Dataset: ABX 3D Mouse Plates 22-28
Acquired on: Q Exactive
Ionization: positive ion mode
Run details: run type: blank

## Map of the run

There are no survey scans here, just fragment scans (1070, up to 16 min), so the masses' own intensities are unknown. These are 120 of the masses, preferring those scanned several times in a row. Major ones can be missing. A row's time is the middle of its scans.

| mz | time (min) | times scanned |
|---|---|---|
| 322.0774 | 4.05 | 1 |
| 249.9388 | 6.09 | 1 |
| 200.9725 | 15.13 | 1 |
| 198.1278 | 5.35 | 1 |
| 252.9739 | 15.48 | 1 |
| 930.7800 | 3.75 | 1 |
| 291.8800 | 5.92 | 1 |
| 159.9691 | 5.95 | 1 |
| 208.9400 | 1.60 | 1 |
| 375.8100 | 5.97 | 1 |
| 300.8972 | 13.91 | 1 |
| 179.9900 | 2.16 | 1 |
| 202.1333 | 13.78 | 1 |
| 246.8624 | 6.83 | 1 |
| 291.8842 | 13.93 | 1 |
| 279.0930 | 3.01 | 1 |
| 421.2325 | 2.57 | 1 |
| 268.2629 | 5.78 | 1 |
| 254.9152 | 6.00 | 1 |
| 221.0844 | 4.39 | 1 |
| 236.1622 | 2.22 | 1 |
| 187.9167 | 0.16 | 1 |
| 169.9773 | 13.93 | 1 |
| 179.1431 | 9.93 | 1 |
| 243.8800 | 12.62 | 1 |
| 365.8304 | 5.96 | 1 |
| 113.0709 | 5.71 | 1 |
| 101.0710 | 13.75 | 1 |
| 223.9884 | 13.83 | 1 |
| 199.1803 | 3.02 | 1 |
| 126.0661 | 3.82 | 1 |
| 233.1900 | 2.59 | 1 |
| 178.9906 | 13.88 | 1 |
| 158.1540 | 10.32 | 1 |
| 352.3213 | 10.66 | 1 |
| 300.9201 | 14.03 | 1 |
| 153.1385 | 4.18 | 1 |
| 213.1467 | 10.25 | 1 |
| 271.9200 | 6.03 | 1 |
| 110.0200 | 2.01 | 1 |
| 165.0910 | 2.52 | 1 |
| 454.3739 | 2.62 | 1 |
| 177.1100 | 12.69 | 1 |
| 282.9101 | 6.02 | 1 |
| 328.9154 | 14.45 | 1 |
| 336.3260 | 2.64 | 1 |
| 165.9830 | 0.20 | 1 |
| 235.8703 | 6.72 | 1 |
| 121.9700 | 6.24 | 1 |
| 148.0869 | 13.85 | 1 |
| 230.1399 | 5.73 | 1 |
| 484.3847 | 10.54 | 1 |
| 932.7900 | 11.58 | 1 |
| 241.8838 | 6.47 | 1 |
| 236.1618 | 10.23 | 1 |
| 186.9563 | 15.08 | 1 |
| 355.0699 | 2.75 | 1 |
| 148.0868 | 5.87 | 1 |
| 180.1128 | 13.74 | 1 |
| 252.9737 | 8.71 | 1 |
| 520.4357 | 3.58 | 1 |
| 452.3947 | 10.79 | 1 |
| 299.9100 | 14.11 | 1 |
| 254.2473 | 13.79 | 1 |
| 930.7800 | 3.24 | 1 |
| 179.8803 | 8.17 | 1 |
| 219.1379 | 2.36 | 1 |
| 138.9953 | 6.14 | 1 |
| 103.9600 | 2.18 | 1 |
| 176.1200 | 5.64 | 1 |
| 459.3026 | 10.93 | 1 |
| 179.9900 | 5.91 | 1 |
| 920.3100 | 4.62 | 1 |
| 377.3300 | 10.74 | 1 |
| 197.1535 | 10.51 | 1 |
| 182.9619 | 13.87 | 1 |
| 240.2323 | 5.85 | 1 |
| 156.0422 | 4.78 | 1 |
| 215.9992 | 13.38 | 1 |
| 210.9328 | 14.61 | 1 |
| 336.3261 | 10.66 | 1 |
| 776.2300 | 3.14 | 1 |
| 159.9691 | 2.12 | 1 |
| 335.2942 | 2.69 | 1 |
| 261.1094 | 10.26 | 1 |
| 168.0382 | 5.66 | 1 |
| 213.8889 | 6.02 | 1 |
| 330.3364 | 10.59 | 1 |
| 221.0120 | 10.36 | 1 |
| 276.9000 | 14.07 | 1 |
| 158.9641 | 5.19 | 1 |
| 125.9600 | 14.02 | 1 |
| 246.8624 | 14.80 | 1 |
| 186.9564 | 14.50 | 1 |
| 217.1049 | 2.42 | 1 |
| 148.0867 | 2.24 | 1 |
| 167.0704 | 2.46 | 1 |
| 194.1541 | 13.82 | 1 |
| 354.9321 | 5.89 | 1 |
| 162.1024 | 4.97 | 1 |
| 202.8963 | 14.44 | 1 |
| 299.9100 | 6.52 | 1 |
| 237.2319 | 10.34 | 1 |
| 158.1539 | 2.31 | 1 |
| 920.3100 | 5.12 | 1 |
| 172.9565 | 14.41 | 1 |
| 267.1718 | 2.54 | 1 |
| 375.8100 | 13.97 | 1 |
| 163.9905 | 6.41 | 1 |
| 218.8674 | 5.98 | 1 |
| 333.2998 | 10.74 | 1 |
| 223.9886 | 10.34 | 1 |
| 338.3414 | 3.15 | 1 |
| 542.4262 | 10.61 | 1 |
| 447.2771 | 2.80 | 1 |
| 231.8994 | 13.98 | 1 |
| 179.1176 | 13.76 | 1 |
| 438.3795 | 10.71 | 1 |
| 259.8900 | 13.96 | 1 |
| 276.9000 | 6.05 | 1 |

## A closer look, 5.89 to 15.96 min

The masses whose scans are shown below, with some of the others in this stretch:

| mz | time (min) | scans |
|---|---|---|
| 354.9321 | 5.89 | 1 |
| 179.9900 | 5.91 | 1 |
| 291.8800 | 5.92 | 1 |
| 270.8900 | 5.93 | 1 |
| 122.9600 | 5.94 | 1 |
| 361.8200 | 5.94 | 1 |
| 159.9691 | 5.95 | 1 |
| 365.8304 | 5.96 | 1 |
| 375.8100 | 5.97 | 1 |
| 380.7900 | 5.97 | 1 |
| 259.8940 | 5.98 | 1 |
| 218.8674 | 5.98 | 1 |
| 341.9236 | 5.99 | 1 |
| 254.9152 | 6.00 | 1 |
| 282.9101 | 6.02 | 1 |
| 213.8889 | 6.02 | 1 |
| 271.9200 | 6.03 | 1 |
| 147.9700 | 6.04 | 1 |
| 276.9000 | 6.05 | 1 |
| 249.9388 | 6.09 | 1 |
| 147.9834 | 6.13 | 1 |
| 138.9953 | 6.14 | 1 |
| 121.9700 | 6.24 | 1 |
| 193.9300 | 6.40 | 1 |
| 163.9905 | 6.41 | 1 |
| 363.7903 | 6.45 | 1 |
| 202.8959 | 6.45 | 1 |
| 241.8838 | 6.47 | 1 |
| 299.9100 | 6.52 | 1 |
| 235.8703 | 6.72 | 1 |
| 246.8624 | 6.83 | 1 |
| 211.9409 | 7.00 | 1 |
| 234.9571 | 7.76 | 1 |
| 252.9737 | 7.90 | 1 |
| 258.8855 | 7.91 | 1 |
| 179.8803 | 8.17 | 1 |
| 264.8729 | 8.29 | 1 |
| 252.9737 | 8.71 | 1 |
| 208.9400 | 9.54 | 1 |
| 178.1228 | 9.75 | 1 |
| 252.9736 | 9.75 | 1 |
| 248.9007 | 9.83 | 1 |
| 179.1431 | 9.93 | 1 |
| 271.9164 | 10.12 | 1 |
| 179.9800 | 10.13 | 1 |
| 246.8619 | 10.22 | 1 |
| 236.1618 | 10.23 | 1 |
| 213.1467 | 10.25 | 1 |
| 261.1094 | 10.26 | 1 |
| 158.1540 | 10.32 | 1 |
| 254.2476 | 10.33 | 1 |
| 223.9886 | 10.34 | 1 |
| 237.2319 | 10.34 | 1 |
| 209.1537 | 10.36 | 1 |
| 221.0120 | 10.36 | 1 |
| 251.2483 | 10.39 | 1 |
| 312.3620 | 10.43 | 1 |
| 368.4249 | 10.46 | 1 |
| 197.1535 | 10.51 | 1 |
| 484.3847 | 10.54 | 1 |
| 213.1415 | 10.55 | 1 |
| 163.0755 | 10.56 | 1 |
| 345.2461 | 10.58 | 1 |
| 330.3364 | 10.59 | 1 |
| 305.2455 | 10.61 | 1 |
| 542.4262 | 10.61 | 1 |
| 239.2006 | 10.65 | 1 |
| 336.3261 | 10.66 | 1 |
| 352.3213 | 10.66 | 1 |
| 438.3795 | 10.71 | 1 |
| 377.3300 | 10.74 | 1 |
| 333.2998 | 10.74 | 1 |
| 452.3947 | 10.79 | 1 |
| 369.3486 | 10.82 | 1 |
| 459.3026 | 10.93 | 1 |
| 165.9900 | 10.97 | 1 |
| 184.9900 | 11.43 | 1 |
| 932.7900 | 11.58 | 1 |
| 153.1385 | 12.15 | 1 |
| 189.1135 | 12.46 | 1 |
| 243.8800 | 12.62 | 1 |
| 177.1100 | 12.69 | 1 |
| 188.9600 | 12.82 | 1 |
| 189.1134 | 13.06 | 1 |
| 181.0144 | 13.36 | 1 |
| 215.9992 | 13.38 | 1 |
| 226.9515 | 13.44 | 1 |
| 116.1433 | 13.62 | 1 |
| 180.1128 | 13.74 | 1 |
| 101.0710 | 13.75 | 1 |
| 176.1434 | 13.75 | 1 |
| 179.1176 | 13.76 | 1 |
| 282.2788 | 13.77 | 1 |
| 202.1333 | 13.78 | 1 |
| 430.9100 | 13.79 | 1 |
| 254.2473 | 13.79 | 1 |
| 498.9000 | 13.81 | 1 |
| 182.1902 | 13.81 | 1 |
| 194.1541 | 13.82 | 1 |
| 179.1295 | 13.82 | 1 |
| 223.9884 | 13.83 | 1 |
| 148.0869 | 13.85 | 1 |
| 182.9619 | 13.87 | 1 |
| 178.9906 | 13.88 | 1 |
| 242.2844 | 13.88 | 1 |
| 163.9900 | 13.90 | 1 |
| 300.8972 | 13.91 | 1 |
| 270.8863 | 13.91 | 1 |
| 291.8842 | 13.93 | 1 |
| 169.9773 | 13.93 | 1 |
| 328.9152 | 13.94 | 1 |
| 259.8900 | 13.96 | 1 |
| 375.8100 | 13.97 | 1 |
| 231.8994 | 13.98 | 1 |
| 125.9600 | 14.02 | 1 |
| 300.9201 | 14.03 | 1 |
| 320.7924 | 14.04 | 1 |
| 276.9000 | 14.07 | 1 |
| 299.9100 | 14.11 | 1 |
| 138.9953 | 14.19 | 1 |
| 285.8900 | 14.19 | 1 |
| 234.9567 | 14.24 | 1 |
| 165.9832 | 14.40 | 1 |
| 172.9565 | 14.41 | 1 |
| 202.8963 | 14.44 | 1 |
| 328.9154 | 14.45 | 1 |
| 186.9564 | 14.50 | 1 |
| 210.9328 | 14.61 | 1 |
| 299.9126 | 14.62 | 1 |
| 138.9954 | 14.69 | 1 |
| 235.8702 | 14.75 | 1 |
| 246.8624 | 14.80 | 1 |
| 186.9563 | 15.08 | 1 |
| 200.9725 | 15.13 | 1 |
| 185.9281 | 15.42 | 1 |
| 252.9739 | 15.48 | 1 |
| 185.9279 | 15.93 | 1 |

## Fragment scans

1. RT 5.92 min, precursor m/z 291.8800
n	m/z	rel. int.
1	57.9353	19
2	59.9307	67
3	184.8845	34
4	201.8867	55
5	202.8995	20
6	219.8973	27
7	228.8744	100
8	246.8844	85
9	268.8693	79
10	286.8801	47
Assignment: Likely inorganic or metal-containing ion. Confidence 0.80.

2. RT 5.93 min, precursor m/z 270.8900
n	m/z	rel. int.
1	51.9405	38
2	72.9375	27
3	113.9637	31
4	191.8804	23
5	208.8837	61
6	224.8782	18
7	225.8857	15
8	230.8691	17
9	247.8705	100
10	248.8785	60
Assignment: Likely inorganic or metal-containing ion. Confidence 0.80.

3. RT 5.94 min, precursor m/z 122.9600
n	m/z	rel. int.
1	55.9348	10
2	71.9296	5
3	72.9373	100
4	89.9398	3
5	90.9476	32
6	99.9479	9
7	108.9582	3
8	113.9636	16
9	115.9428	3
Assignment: Likely inorganic or metal-containing ion. Confidence 0.80.

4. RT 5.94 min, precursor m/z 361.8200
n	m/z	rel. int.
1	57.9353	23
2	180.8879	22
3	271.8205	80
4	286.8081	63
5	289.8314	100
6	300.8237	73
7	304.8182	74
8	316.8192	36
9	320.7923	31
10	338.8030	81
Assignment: Likely inorganic or metal-containing ion. Confidence 0.80.

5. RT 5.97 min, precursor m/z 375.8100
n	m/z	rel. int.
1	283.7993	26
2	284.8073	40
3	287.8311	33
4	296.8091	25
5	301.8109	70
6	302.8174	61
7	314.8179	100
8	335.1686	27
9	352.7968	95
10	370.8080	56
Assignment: Likely inorganic or metal-containing ion. Confidence 0.80.

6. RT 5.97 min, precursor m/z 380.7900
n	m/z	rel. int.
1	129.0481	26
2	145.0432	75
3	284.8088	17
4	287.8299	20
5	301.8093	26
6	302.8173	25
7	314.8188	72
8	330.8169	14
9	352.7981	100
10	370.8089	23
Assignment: Likely inorganic or metal-containing ion. Confidence 0.65.

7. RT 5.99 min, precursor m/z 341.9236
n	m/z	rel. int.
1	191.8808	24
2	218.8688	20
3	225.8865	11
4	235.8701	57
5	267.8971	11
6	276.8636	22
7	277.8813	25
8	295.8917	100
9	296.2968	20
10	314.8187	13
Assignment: Likely inorganic or metal-containing ion. Confidence 0.80.

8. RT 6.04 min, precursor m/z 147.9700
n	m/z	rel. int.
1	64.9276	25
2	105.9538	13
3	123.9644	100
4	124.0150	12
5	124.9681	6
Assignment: Likely inorganic or metal-containing ion. Confidence 0.80.

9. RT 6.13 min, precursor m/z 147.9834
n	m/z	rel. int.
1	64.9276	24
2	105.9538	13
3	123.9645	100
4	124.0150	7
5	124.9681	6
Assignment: Likely inorganic or metal-containing ion. Confidence 0.80.

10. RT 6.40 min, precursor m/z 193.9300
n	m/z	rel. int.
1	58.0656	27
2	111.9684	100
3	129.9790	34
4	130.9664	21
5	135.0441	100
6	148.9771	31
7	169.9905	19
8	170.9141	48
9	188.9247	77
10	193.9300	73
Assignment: Likely inorganic or metal-containing ion. Confidence 0.80.

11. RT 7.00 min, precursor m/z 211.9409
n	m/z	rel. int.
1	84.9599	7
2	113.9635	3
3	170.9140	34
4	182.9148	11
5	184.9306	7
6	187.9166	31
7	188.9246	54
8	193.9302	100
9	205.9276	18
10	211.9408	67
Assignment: Likely inorganic or metal-containing ion. Confidence 0.80.

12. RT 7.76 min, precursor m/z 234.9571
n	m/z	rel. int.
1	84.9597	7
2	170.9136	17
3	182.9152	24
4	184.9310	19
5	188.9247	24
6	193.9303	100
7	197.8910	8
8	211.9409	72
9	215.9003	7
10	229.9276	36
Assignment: Likely inorganic or metal-containing ion. Confidence 0.80.

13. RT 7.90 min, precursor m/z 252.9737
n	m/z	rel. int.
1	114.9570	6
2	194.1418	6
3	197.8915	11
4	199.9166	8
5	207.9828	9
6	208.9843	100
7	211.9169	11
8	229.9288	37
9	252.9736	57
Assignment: Likely inorganic or metal-containing ion. Confidence 0.80.

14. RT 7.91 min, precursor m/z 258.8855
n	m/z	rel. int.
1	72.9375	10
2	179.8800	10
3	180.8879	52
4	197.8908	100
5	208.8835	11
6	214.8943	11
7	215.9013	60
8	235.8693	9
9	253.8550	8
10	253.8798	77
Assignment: Likely inorganic or metal-containing ion. Confidence 0.80.

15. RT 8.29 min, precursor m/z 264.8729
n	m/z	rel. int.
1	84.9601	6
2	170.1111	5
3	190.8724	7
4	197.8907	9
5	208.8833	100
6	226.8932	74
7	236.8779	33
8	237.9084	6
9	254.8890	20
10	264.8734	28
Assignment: Likely inorganic or metal-containing ion. Confidence 0.80.

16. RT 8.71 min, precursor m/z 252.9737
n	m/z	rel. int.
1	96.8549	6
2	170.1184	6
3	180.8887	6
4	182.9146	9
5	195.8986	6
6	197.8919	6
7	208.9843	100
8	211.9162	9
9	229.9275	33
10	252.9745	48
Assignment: Likely inorganic or metal-containing ion. Confidence 0.80.

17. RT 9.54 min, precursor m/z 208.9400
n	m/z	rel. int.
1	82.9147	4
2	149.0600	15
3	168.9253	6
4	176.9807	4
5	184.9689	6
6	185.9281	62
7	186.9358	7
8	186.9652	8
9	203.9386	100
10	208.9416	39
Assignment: Likely inorganic or metal-containing ion. Confidence 0.80.

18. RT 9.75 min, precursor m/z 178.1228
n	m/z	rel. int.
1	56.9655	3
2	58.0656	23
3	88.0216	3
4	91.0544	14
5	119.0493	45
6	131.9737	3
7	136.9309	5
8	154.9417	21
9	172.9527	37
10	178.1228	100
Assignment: Losses from the precursor: C3H9N to 119.0493. Fragments: 119.0493 C8H7O+, 58.0656 C3H8N+. Tentative composition C11H16NO+. Confidence 0.89.
Ranked candidates for C11H16NO [M]+:
  trimethyl(phenacyl)azanium, C[N+](C)(C)CC(=O)c1ccccc1 (10%)
  (2-formylphenyl)methyl-trimethylazanium, C[N+](C)(C)Cc1ccccc1C=O (8%)
  [(E)-2-(4-hydroxyphenyl)ethenyl]-trimethylazanium, C[N+](C)(C)C=Cc1ccc(O)cc1 (8%)
  trimethyl-(4-methylbenzoyl)azanium, Cc1ccc(C(=O)[N+](C)(C)C)cc1 (4%)
  none of these (70%)

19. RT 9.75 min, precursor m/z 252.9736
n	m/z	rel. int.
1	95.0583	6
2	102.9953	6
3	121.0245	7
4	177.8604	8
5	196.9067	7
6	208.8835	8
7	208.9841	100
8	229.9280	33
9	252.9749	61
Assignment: Likely inorganic or metal-containing ion. Confidence 0.65.

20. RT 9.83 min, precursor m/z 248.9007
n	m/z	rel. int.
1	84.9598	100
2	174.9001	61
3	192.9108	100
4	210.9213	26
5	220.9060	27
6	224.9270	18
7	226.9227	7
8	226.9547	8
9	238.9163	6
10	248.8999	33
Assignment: Likely inorganic or metal-containing ion. Confidence 0.80.

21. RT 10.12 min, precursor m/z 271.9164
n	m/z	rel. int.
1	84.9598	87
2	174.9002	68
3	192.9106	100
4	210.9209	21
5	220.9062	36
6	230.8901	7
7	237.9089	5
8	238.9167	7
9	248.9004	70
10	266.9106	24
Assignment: Likely inorganic or metal-containing ion. Confidence 0.80.

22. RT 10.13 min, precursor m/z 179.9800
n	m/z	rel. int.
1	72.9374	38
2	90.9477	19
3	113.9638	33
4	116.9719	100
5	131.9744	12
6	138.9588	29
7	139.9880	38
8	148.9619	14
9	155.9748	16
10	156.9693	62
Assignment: Likely inorganic or metal-containing ion. Confidence 0.80.

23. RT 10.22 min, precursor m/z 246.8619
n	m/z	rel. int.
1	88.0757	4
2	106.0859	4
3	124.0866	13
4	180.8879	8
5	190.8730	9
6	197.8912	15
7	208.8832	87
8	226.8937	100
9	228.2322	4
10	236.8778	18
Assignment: Likely inorganic or metal-containing ion. Confidence 0.80.

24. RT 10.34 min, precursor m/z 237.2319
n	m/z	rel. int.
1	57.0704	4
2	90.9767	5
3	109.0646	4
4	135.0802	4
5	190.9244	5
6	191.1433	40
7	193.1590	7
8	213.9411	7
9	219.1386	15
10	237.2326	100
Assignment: Not annotated.

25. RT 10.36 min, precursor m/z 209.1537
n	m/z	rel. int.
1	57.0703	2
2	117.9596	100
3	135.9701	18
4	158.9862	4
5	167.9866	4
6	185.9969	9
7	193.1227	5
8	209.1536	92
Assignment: Tentative composition C13H21O2+. A better scan would help confirm this. Some main peaks are unassigned, so the spectrum may be mixed.

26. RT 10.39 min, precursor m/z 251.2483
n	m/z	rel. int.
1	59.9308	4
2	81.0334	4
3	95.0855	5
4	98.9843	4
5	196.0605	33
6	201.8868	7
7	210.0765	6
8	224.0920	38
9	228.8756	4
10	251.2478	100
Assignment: Unassigned.

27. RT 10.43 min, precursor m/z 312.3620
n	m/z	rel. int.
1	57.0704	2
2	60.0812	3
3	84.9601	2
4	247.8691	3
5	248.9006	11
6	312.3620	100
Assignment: Tentative composition C21H46N+. A better scan would help confirm this.

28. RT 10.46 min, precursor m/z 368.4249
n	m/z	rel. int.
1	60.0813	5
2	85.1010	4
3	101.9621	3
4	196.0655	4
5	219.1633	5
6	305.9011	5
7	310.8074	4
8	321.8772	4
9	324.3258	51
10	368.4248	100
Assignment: Unknown.

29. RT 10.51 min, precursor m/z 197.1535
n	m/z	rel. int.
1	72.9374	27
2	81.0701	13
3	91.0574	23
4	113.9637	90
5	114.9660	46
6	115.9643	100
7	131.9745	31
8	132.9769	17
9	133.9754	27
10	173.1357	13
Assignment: Likely inorganic or metal-containing ion. Confidence 0.80.

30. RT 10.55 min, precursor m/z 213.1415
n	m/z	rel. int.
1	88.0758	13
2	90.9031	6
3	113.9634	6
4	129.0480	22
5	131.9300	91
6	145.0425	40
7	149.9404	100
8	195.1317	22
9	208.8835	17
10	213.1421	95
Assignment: Losses from the precursor: H2O to 195.1317.

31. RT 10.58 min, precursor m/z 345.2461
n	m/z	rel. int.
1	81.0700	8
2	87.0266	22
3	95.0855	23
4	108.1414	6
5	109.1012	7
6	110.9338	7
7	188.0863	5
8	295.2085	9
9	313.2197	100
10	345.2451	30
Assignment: Losses from the precursor: CH4O to 313.2197. Candidate ion formulas, none certain: C19H37O3S+ 0.22.

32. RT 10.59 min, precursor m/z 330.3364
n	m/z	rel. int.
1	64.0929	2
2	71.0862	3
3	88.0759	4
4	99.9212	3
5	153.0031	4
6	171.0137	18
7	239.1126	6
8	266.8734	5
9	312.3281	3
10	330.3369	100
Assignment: No confident match or formula.

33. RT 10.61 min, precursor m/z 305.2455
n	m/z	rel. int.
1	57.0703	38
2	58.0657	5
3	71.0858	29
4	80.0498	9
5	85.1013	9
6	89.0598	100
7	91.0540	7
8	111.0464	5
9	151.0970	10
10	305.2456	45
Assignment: Tentative composition C18H34NaO2+. Another ion of the same compound would help confirm this. Confidence 0.80.

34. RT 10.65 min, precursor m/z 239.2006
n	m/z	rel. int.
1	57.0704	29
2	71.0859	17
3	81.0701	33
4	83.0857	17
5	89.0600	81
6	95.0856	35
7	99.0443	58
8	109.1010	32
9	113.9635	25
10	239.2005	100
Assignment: The ion is C15H27O2+. A better scan would help confirm this. Confidence 0.98.

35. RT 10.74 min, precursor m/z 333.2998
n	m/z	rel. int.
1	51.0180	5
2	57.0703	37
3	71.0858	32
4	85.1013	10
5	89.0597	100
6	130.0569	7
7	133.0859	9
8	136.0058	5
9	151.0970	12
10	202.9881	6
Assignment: [M+H]+ of C19H40O4; a weak lead is 2-[2-(2-tridecoxyethoxy)ethoxy]ethanol, CCCCCCCCCCCCCOCCOCCOCCO or something close to it. Confidence 0.52. Likely class: Organooxygen compounds.
Ranked candidates for C19H40O4 [M+H]+:
  2-[2-(2-tridecoxyethoxy)ethoxy]ethanol, CCCCCCCCCCCCCOCCOCCOCCO (37%)
  2-[2-[2-(11-methyldodecoxy)ethoxy]ethoxy]ethanol, CC(C)CCCCCCCCCCOCCOCCOCCO (4%)
  none of these (59%)

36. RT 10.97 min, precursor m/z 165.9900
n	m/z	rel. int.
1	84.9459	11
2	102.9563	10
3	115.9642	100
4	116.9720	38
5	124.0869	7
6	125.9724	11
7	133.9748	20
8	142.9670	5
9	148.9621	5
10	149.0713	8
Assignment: Likely inorganic or metal-containing ion. Confidence 0.80.

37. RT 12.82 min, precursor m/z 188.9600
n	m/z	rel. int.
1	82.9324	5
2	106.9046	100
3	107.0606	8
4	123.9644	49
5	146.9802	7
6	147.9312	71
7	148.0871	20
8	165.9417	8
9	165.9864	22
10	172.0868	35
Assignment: Likely inorganic or metal-containing ion. Confidence 0.80.

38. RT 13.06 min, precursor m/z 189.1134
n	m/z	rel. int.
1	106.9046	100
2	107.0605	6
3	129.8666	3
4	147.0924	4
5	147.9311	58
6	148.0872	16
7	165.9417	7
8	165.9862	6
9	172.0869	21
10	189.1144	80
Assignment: Losses from the precursor: NH3 to 172.0869. The ion is C10H13N4+. A better scan would help confirm this. Some main peaks are unassigned, so the spectrum may be mixed.

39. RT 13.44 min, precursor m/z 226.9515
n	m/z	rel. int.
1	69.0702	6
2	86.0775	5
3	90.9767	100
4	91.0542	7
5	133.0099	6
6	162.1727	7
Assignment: No annotation.

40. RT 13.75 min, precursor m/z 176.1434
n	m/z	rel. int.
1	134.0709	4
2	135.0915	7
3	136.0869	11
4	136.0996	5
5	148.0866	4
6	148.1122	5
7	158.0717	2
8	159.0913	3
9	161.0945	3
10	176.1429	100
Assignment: Losses from the precursor: C2H4 to 148.1122. Tentative composition C12H18N+.

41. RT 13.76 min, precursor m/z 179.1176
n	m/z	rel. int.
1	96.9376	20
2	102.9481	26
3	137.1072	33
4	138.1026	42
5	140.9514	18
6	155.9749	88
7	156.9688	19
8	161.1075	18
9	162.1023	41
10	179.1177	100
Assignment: Losses from the precursor: H2O to 161.1075, C2H2O to 137.1072. Tentative composition C10H15N2O+. This spectrum alone may not be enough to confirm it.

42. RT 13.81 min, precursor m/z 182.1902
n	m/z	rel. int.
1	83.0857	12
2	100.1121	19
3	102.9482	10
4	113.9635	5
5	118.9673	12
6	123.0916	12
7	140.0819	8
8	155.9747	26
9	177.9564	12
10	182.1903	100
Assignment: The ion is C12H24N+.

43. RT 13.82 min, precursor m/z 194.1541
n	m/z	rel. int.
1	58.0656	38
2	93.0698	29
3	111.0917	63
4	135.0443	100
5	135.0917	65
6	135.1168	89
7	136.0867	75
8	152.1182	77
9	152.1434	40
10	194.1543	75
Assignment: Losses from the precursor: C2H2O to 152.1434. Fragment formulas: 152.1434 C10H18N+, 135.1168 C10H15+, 93.0698 C7H9+, 58.0656 C3H8N+. Tentative composition C12H20NO+.

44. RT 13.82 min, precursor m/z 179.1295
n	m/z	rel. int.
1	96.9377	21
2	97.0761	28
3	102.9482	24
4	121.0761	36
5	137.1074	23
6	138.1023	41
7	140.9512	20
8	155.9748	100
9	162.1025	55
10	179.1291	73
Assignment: Losses from the precursor: NH3 to 162.1025. Tentative composition C9H15N4+.

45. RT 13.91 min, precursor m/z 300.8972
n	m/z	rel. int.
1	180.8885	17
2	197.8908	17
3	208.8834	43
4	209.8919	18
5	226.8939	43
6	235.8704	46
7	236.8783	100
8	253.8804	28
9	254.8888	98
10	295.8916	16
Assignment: Likely inorganic or metal-containing ion. Confidence 0.80.

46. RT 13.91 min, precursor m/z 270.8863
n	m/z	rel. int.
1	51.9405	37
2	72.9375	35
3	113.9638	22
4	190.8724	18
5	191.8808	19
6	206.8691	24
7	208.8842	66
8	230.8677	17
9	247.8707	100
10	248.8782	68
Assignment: Likely inorganic or metal-containing ion. Confidence 0.80.

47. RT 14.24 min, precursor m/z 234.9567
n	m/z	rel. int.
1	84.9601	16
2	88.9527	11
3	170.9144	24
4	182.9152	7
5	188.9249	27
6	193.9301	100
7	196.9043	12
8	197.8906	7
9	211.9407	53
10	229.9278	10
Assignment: Likely inorganic or metal-containing ion. Confidence 0.80.

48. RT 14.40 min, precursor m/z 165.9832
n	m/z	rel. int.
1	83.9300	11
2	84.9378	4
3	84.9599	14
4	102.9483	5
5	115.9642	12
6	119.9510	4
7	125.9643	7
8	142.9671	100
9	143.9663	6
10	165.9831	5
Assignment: Likely inorganic or metal-containing ion. Confidence 0.80.

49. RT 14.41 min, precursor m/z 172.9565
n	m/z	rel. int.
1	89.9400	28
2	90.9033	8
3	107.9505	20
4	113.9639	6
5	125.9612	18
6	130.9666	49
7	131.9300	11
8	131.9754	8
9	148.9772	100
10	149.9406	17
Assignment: Likely inorganic or metal-containing ion. Confidence 0.80.

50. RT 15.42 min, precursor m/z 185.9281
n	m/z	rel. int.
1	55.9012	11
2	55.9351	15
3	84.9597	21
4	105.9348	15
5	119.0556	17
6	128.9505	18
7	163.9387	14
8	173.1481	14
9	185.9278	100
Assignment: Likely inorganic or metal-containing ion. Confidence 0.65.

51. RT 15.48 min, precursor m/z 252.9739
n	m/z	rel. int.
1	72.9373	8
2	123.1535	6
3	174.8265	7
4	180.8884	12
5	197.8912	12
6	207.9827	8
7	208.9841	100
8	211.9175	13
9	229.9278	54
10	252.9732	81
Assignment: Likely inorganic or metal-containing ion. Confidence 0.80.

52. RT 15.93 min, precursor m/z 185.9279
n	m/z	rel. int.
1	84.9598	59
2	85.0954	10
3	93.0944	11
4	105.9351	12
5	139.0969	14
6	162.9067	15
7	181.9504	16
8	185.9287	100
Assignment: Likely inorganic or metal-containing ion. Confidence 0.80.

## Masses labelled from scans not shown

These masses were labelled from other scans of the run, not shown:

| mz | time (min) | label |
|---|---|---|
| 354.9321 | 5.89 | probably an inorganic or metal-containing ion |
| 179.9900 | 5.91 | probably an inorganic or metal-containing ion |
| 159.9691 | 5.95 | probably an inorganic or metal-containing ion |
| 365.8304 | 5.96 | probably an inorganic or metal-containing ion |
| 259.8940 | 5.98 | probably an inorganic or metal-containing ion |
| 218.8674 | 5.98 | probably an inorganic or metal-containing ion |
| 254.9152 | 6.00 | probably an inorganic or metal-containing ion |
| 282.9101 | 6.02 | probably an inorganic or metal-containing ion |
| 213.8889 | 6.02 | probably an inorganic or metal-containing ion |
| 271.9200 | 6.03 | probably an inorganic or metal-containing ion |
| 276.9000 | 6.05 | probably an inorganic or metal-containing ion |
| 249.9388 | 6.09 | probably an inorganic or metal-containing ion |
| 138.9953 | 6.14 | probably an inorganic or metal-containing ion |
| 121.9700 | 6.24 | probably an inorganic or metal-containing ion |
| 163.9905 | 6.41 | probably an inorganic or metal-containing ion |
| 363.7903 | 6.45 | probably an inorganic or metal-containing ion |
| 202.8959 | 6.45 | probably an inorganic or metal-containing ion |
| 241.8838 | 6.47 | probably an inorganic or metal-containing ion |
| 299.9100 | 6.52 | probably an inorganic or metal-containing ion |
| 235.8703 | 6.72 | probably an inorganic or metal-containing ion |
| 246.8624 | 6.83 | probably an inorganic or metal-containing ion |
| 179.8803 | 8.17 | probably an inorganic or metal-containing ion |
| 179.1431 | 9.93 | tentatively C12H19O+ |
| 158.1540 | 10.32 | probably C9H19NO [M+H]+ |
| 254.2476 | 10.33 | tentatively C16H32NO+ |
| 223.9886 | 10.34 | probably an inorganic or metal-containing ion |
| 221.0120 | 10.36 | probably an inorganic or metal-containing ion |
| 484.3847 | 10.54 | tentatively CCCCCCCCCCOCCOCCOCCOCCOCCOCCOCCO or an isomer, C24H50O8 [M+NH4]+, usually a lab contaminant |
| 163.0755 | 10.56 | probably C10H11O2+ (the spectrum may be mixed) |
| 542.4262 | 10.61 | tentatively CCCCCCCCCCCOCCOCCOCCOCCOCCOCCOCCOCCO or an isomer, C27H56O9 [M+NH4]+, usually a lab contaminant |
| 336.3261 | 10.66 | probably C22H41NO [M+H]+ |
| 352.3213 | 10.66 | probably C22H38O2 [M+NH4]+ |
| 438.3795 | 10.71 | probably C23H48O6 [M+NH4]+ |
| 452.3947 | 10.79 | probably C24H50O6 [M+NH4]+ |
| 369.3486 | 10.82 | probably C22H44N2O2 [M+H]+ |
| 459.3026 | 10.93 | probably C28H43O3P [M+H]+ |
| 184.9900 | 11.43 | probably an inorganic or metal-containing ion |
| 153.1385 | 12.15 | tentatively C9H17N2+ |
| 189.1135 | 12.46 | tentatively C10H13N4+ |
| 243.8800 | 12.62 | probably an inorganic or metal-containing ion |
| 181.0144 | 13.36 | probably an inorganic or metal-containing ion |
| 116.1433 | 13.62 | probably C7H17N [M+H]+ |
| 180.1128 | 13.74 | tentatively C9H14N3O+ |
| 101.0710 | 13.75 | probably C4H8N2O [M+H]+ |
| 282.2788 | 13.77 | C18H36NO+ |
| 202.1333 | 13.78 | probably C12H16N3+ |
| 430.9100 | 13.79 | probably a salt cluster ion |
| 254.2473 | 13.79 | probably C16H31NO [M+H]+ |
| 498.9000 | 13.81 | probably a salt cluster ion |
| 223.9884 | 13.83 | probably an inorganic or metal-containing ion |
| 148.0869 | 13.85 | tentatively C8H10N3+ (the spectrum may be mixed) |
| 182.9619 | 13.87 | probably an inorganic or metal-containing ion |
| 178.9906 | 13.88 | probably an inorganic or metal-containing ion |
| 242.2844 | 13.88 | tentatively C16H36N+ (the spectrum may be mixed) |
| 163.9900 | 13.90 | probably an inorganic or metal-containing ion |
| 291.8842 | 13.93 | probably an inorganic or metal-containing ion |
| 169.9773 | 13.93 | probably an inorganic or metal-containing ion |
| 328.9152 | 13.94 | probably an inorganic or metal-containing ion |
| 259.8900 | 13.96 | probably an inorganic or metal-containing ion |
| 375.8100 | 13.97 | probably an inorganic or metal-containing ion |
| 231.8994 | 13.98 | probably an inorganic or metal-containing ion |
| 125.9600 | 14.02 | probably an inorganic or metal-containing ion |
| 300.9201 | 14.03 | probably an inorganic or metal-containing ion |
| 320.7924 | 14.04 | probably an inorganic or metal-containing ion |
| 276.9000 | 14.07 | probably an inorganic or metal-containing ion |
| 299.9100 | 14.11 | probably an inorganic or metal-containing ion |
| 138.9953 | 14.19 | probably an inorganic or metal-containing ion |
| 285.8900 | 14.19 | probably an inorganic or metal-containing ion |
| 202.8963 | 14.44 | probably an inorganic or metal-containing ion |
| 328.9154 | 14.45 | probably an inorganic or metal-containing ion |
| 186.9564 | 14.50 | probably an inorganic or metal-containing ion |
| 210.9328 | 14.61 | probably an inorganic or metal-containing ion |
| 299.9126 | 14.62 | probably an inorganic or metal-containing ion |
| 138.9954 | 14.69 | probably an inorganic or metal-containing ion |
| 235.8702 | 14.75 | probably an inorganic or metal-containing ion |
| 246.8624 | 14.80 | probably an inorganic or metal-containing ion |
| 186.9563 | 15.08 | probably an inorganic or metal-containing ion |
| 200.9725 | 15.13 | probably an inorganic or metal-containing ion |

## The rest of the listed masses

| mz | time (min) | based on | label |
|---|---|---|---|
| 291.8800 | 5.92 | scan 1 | probably an inorganic or metal-containing ion |
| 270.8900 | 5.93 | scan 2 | probably an inorganic or metal-containing ion |
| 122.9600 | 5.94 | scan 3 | probably an inorganic or metal-containing ion |
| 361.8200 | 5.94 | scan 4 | probably an inorganic or metal-containing ion |
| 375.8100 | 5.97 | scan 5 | probably an inorganic or metal-containing ion |
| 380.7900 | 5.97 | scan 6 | probably an inorganic or metal-containing ion |
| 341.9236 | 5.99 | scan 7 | probably an inorganic or metal-containing ion |
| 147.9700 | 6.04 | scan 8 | probably an inorganic or metal-containing ion |
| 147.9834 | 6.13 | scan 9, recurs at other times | probably an inorganic or metal-containing ion (perhaps background, or a peak's tail) |
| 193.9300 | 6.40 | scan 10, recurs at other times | probably an inorganic or metal-containing ion (perhaps background, or a peak's tail) |
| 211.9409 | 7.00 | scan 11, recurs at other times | probably an inorganic or metal-containing ion (perhaps background, or a peak's tail) |
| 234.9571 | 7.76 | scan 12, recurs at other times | probably an inorganic or metal-containing ion (perhaps background, or a peak's tail) |
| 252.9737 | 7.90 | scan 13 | probably an inorganic or metal-containing ion |
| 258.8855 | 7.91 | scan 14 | probably an inorganic or metal-containing ion |
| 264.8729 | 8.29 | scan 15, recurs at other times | probably an inorganic or metal-containing ion (perhaps background, or a peak's tail) |
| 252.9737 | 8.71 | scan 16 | probably an inorganic or metal-containing ion |
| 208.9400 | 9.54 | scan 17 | probably an inorganic or metal-containing ion |
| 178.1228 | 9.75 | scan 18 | tentatively C11H16NO+ |
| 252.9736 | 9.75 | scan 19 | probably an inorganic or metal-containing ion |
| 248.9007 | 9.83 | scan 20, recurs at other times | probably an inorganic or metal-containing ion (perhaps background, or a peak's tail) |
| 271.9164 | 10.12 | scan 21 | probably an inorganic or metal-containing ion |
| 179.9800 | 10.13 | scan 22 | probably an inorganic or metal-containing ion |
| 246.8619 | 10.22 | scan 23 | probably an inorganic or metal-containing ion |
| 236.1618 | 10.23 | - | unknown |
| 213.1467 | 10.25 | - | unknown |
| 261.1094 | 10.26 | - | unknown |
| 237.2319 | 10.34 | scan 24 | unknown |
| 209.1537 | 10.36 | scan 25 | tentatively C13H21O2+ (the spectrum may be mixed) |
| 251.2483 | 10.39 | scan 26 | unknown |
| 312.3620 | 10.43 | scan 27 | tentatively C21H46N+ |
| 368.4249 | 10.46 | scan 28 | unknown |
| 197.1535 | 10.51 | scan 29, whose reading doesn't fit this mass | unknown |
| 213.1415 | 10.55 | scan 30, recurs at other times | unknown (perhaps background, or a peak's tail) |
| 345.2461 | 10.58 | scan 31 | unknown |
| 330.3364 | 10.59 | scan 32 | unknown |
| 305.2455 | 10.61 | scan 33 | tentatively C18H34NaO2+ |
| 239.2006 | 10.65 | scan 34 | probably C15H27O2+ |
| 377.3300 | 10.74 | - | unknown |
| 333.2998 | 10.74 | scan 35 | tentatively 2-[2-(2-tridecoxyethoxy)ethoxy]ethanol or an isomer, C19H40O4 [M+H]+, usually a lab contaminant |
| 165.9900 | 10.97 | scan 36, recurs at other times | probably an inorganic or metal-containing ion (perhaps background, or a peak's tail) |
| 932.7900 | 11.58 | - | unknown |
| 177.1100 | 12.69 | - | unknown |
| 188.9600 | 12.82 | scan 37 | probably an inorganic or metal-containing ion |
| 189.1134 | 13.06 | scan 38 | probably C10H13N4+ (the spectrum may be mixed) |
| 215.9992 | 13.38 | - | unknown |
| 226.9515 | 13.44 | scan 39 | unknown |
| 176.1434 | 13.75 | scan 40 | tentatively C12H18N+ |
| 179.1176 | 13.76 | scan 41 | tentatively C10H15N2O+ |
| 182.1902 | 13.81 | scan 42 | probably C12H24N+ |
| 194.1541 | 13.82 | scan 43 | tentatively C12H20NO+ |
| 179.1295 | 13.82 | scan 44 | tentatively C9H15N4+ |
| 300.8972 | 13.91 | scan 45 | probably an inorganic or metal-containing ion |
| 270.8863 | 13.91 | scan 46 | probably an inorganic or metal-containing ion |
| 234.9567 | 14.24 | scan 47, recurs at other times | probably an inorganic or metal-containing ion (perhaps background, or a peak's tail) |
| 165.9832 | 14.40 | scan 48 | probably an inorganic or metal-containing ion |
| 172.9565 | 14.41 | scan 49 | probably an inorganic or metal-containing ion |
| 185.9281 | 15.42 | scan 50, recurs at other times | probably an inorganic or metal-containing ion (perhaps background, or a peak's tail) |
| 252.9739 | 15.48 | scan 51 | probably an inorganic or metal-containing ion |
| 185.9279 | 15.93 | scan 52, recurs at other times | probably an inorganic or metal-containing ion (perhaps background, or a peak's tail) |